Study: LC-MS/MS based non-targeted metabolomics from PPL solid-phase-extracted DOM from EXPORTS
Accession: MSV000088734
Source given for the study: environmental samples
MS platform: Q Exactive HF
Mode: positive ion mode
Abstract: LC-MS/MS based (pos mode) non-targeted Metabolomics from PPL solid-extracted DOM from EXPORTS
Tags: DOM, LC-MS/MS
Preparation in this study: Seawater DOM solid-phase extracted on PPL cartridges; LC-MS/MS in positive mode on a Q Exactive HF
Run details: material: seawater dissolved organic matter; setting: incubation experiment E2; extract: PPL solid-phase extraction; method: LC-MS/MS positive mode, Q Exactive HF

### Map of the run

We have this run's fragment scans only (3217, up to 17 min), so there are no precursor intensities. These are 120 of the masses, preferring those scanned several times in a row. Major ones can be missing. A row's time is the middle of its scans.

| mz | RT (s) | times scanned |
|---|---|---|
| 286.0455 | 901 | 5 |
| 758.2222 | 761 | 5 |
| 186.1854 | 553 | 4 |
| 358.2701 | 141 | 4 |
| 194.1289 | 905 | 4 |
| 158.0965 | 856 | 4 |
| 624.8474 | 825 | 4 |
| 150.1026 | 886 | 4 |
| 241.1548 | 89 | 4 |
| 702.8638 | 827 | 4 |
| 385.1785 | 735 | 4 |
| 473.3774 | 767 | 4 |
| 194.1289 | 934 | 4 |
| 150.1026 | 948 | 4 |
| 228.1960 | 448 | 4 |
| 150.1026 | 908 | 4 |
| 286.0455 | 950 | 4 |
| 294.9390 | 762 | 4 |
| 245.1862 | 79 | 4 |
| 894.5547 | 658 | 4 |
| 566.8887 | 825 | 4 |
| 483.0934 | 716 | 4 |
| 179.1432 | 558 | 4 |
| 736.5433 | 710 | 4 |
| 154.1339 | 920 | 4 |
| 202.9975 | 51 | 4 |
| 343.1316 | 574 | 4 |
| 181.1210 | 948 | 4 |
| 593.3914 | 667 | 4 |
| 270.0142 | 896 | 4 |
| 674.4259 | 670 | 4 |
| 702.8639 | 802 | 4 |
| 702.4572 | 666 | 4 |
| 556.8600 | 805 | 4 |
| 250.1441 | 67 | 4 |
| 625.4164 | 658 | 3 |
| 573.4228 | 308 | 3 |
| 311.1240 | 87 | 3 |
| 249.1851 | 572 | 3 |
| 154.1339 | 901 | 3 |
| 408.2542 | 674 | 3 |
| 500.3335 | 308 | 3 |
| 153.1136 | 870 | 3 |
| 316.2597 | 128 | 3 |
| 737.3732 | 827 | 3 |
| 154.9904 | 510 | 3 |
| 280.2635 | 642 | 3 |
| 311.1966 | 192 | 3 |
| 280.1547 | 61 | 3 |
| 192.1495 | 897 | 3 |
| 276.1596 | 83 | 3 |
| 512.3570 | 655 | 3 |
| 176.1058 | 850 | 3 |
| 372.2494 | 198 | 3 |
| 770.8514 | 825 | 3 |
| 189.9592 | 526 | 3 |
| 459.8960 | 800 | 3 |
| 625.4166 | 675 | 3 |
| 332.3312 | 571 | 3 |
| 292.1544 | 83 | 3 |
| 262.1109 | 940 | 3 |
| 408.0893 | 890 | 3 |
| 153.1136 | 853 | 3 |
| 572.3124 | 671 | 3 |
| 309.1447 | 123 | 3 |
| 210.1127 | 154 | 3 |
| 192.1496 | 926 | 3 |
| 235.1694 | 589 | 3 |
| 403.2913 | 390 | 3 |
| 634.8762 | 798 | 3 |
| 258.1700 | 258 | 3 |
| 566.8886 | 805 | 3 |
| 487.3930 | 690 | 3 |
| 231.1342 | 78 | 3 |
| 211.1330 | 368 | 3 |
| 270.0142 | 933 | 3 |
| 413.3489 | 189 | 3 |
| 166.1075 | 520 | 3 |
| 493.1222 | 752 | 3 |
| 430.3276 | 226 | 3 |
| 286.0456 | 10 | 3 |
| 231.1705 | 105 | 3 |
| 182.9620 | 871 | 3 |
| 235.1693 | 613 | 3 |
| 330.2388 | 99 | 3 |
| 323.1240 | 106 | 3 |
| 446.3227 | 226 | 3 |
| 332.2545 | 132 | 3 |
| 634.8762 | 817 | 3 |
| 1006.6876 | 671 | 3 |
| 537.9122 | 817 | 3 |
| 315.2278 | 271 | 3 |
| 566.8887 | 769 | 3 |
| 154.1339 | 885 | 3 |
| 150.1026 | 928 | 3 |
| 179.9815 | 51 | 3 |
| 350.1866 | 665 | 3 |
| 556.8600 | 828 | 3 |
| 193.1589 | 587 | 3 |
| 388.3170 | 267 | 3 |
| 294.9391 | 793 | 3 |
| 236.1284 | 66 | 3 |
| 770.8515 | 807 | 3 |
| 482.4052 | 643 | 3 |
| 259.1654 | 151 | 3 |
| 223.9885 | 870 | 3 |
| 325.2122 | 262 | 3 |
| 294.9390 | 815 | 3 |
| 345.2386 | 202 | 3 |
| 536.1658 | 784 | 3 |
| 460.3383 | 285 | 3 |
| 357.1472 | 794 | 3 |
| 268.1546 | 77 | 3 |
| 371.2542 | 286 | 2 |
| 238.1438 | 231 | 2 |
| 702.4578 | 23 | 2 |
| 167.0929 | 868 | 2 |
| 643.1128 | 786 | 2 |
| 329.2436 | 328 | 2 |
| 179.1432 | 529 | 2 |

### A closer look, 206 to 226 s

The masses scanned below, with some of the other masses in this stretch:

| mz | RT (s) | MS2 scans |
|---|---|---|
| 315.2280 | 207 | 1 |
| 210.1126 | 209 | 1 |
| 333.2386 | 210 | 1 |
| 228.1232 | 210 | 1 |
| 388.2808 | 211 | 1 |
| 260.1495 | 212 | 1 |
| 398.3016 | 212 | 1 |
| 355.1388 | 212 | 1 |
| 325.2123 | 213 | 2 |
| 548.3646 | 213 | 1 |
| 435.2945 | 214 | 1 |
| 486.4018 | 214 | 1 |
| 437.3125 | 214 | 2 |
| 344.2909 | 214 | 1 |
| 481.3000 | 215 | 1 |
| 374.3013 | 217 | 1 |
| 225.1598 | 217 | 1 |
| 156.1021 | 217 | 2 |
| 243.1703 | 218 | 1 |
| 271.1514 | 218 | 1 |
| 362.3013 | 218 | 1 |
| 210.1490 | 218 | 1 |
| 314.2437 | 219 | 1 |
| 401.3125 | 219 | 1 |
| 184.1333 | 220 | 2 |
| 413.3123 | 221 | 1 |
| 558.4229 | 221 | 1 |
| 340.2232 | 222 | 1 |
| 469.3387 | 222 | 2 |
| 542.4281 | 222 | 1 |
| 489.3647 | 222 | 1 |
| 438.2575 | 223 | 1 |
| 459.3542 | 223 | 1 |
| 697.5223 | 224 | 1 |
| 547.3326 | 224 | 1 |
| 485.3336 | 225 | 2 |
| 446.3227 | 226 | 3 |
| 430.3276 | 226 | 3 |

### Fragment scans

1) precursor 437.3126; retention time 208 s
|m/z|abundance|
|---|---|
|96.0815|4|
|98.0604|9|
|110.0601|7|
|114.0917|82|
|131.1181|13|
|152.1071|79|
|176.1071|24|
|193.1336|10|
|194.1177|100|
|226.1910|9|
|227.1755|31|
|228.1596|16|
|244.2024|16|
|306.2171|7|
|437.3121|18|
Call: C23H41N4O4+; most likely C23H40N4O4 as [M+H]+. No structure assigned. Estimated probability 0.75.
Peaks:
- 96.0815 = C6H10N+
- 98.0604 = C5H8NO+
- 110.0601 = C6H8NO+
- 114.0917 = C6H12NO+
- 131.1181 = C6H15N2O+
- 152.1071 = C9H14NO+
- 176.1071 = C11H14NO+
- 193.1336 = C11H17N2O+
- 194.1177 = C11H16NO2+
- 227.1755 = C12H23N2O2+
- 228.1596 = C12H22NO3+
- 244.2024 = C12H26N3O2+
- 437.3121 = C23H41N4O4+ (precursor)

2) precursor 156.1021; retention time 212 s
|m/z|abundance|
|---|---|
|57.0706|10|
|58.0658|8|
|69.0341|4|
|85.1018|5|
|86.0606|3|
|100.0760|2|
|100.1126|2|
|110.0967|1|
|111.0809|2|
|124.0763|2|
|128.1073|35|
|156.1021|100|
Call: C8H14NO2+; most likely C8H13NO2 as [M+H]+. No structure assigned. Estimated probability 0.88.
Peaks:
- 57.0706 = C4H9+
- 58.0658 = C3H8N+
- 69.0341 = C4H5O+
- 85.1018 = C6H13+
- 86.0606 = C4H8NO+
- 100.0760 = C5H10NO+
- 100.1126 = C6H14N+
- 110.0967 = C7H12N+
- 111.0809 = C7H11O+
- 124.0763 = C7H10NO+
- 128.1073 = C7H14NO+
- 156.1021 = C8H14NO2+ (precursor)
Possible structures for C8H13NO2 [M+H]+ (probability):
- 3,3,4,4-tetramethylpyrrolidine-2,5-dione, CC1(C)C(=O)NC(=O)C1(C)C, p=0.12
- 3-methyl-4-propan-2-ylpyrrolidine-2,5-dione, CC(C)C1C(=O)NC(=O)C1C, p=0.03
- other, p=0.85

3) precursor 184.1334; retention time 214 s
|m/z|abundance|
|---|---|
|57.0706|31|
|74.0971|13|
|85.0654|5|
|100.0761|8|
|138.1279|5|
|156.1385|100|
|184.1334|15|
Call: Composition C10H18NO2+; not identified further. Estimated probability 1.00.
Peaks:
- 57.0706 = C4H9+
- 74.0971 = C4H12N+
- 85.0654 = C5H9O+
- 100.0761 = C5H10NO+
- 138.1279 = C9H16N+
- 156.1385 = C9H18NO+
- 184.1334 = C10H18NO2+ (precursor)

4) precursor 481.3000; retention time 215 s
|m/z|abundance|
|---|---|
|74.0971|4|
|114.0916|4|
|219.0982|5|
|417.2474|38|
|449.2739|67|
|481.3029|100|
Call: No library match. No confident formula. Neutral losses: CH4O to 449.2739. By mass alone: 114.0916 C6H12NO+, 74.0971 C4H12N+.

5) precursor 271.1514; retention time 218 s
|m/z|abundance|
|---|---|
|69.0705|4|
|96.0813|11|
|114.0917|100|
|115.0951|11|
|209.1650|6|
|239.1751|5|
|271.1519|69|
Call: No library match. No confident formula. By mass alone: 114.0917 C6H12NO+.

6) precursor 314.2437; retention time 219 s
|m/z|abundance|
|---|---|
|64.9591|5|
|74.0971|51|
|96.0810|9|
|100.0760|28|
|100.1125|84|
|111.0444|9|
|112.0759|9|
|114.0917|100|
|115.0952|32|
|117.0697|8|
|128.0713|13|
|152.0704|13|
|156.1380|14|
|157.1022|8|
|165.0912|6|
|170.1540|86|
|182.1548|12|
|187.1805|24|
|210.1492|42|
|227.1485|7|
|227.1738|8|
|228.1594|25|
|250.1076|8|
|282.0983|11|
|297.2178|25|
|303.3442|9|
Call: Ion formula probably C16H32N3O3+. A better scan would help confirm this. Estimated probability 0.88.
Peaks:
- 74.0971 = C4H12N+
- 96.0810 = C6H10N+
- 100.0760 = C5H10NO+
- 100.1125 = C6H14N+
- 111.0444 = C6H7O2+
- 112.0759 = C6H10NO+
- 114.0917 = C6H12NO+
- 117.0697 = C9H9+
- 128.0713 = C6H10NO2+
- 152.0704 = C8H10NO2+
- 156.1380 = C9H18NO+
- 157.1022 = C12H13+
- 165.0912 = C10H13O2+
- 170.1540 = C10H20NO+
- 182.1548 = C11H20NO+
- 187.1805 = C10H23N2O+
- 210.1492 = C12H20NO2+
- 228.1594 = C12H22NO3+
- 297.2178 = C16H29N2O3+

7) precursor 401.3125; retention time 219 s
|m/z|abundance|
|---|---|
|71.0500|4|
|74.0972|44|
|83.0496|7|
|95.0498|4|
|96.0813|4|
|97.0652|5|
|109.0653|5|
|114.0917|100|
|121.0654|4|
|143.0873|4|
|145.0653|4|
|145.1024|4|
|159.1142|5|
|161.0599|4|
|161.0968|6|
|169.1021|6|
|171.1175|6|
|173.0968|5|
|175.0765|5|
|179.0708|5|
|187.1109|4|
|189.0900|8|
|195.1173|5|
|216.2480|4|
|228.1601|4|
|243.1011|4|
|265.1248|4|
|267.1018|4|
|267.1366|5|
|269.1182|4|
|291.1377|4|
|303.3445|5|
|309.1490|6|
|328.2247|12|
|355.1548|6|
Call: C20H41N4O4+; most likely C20H40N4O4 as [M+H]+. No structure assigned. Estimated probability 0.74.
Peaks:
- 71.0500 = C4H7O+
- 74.0972 = C4H12N+
- 83.0496 = C5H7O+
- 95.0498 = C6H7O+
- 96.0813 = C6H10N+
- 97.0652 = C6H9O+
- 109.0653 = C7H9O+
- 114.0917 = C6H12NO+
- 121.0654 = C8H9O+
- 145.0653 = C10H9O+
- 145.1024 = C11H13+
- 159.1142 = C7H15N2O2+
- 161.0599 = C10H9O2+
- 161.0968 = C11H13O+
- 169.1021 = C13H13+
- 171.1175 = C13H15+
- 173.0968 = C12H13O+
- 175.0765 = C11H11O2+
- 179.0708 = C10H11O3+
- 195.1173 = C15H15+
- 228.1601 = C12H22NO3+
- 328.2247 = C16H30N3O4+
Possible structures for C20H40N4O4 [M+H]+ (probability):
- CCCCCCNC(=O)NCCCCCCNC(=O)NCCCCCC(=O)O (in silico), p=0.13
- other, p=0.87

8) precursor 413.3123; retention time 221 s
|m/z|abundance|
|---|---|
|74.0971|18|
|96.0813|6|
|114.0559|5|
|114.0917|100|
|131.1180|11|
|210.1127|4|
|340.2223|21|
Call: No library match. Formula candidates: C21H41N4O4+, score 0.39. By mass alone: 131.1180 C6H15N2O+, 114.0917 C6H12NO+, 96.0813 C6H10N+, 74.0971 C4H12N+.

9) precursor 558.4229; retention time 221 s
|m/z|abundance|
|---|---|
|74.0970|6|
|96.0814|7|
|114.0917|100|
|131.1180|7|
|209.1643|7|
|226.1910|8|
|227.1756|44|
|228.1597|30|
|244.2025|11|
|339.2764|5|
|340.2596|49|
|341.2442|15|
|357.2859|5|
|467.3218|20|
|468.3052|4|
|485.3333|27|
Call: Ion formula probably C28H56N5O6+. Estimated probability 0.55.
Peaks:
- 74.0970 = C4H12N+
- 96.0814 = C6H10N+
- 114.0917 = C6H12NO+
- 131.1180 = C6H15N2O+
- 227.1756 = C12H23N2O2+
- 228.1597 = C12H22NO3+
- 244.2025 = C12H26N3O2+
- 339.2764 = C18H35N4O2+
- 340.2596 = C18H34N3O3+
- 341.2442 = C18H33N2O4+
Possible structures for C28H52N4O6 [M+NH4]+ (probability):
- CC(C)(C)OC(=O)CCCCC(=O)NCCCCCC(=O)NCCCCCC(=O)NCCCCCC(N)=O (in silico), p=0.13
- other, p=0.87

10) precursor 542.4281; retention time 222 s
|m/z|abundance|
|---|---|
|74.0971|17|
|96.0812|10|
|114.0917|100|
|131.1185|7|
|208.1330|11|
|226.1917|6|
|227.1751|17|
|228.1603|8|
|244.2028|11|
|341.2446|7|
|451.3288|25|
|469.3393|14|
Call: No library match. Formula candidates: C28H56N5O5+, score 0.09. By mass alone: 131.1185 C6H15N2O+, 114.0917 C6H12NO+, 96.0812 C6H10N+, 74.0971 C4H12N+.

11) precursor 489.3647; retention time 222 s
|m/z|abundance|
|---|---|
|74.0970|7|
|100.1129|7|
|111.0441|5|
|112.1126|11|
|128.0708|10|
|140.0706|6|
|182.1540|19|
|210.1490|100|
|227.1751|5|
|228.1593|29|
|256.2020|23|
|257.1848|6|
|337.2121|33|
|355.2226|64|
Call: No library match. No confident formula. By mass alone: 140.0706 C7H10NO2+, 128.0708 C6H10NO2+, 112.1126 C7H14N+, 100.1129 C6H14N+, 74.0970 C4H12N+.

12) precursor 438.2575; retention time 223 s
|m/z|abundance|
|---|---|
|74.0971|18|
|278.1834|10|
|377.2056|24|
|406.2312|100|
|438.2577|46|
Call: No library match. Formula candidates: C20H37N3NaO6+, score 0.09. Neutral losses: CH4O to 406.2312. By mass alone: 74.0971 C4H12N+.

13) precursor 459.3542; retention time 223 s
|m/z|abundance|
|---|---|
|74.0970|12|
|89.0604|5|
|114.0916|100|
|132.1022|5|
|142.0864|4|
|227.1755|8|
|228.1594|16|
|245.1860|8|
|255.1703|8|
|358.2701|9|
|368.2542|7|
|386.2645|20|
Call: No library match. Formula candidates: C23H47N4O5+, score 0.31. By mass alone: 114.0916 C6H12NO+, 89.0604 C4H9O2+, 74.0970 C4H12N+.

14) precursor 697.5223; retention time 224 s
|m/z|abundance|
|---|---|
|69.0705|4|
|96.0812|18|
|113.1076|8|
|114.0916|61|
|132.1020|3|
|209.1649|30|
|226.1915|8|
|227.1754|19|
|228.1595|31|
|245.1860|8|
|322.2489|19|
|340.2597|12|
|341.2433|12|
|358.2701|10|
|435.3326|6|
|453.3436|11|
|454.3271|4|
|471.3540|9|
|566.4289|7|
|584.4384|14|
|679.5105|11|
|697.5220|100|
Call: Likely NCCCCCC(=O)NCCCCCC(=O)NCCCCCC(=O)NCCCCCC(=O)NCCCCCC(=O)NCCCCCC(=O)O (C36H68N6O7, [M+H]+). Estimated probability 0.79.
Peaks:
- 69.0705 = C5H9+
- 96.0812 = C6H10N+
- 113.1076 = C6H13N2+
- 114.0916 = C6H12NO+ (*C(=O)CCCCCN)
- 132.1020 = C6H14NO2+ (*NCCCCCC(=O)O)
- 209.1649 = C12H21N2O+
- 226.1915 = C12H24N3O+
- 227.1754 = C12H23N2O2+ (*C(=O)CCCCCNC(=O)CCCCCN)
- 228.1595 = C12H22NO3+ (*CCCCCC(=O)NCCCCCC(=O)O)
- 245.1860 = C12H25N2O3+ (*NCCCCCC(=O)NCCCCCC(=O)O)
- 340.2597 = C18H34N3O3+ (*C(=O)CCCCCNC(=O)CCCCCNC(=O)CCCCCN)
- 341.2433 = C16H31N5O3+•
- 435.3326 = C23H47O7+
- 453.3436 = C24H45N4O4+ (*C(=O)CCCCCNC(=O)CCCCCNC(=O)CCCCCNC(=O)CCCCCN)
- 566.4289 = C30H56N5O5+
- 584.4384 = C30H58N5O6+
- 697.5220 = C36H69N6O7+ (precursor)
Possible structures for C36H68N6O7 [M+H]+ (probability):
- NCCCCCC(=O)NCCCCCC(=O)NCCCCCC(=O)NCCCCCC(=O)NCCCCCC(=O)NCCCCCC(=O)O, p=0.79
- other, p=0.21

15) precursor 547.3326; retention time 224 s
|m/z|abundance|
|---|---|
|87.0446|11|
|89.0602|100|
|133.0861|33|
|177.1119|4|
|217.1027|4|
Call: Likely dodecaethylene glycol, OCCOCCOCCOCCOCCOCCOCCOCCOCCOCCOCCOCCO (C24H50O13, [M+H]+). Estimated probability 0.84. Class: Organooxygen compounds.
Peaks:
- 87.0446 = C4H7O2+
- 89.0602 = C4H9O2+ (*CCOCCO)
- 133.0861 = C6H13O3+ (*CCOCCOCCO)
- 177.1119 = C8H17O4+ (*CCOCCOCCOCCO)
- 217.1027 = C17H13+
Possible structures for C24H50O13 [M+H]+ (probability):
- dodecaethylene glycol, OCCOCCOCCOCCOCCOCCOCCOCCOCCOCCOCCOCCO, p=0.84
- other, p=0.16

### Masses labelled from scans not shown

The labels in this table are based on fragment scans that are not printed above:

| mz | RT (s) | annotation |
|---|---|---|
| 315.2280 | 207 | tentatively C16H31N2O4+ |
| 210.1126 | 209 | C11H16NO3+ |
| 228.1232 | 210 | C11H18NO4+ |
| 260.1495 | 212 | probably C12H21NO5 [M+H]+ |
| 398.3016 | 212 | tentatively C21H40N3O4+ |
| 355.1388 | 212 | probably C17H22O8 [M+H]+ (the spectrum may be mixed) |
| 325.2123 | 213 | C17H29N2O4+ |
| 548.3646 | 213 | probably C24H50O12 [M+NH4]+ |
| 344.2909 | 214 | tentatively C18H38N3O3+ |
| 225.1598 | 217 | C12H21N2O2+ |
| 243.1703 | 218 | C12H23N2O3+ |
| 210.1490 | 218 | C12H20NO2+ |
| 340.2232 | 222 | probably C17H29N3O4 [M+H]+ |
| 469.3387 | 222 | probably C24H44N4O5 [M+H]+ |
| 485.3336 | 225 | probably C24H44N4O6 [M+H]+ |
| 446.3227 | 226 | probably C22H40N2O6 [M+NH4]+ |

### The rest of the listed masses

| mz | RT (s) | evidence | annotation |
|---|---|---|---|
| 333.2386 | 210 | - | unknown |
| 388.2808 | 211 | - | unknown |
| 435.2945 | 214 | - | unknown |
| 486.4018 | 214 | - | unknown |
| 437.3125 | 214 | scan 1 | probably C23H40N4O4 [M+H]+ |
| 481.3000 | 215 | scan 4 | unknown |
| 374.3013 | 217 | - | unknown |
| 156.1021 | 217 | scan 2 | probably C8H13NO2 [M+H]+ |
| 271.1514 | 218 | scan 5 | unknown |
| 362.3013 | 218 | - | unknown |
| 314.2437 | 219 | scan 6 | tentatively C16H32N3O3+ |
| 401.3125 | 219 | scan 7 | probably C20H40N4O4 [M+H]+ |
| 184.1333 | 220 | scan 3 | C10H18NO2+ |
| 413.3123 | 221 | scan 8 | unknown |
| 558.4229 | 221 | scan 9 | tentatively C28H56N5O6+ |
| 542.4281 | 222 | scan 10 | unknown |
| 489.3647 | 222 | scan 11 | unknown |
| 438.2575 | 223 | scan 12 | unknown |
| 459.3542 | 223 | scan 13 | unknown |
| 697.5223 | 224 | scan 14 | likely NCCCCCC(=O)NCCCCCC(=O)NCCCCCC(=O)NCCCCCC(=O)NCCCCCC(=O)NCCCCCC(=O)O, C36H68N6O7 [M+H]+, usually a lab contaminant |
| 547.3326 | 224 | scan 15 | likely dodecaethylene glycol, C24H50O13 [M+H]+, usually a lab contaminant |
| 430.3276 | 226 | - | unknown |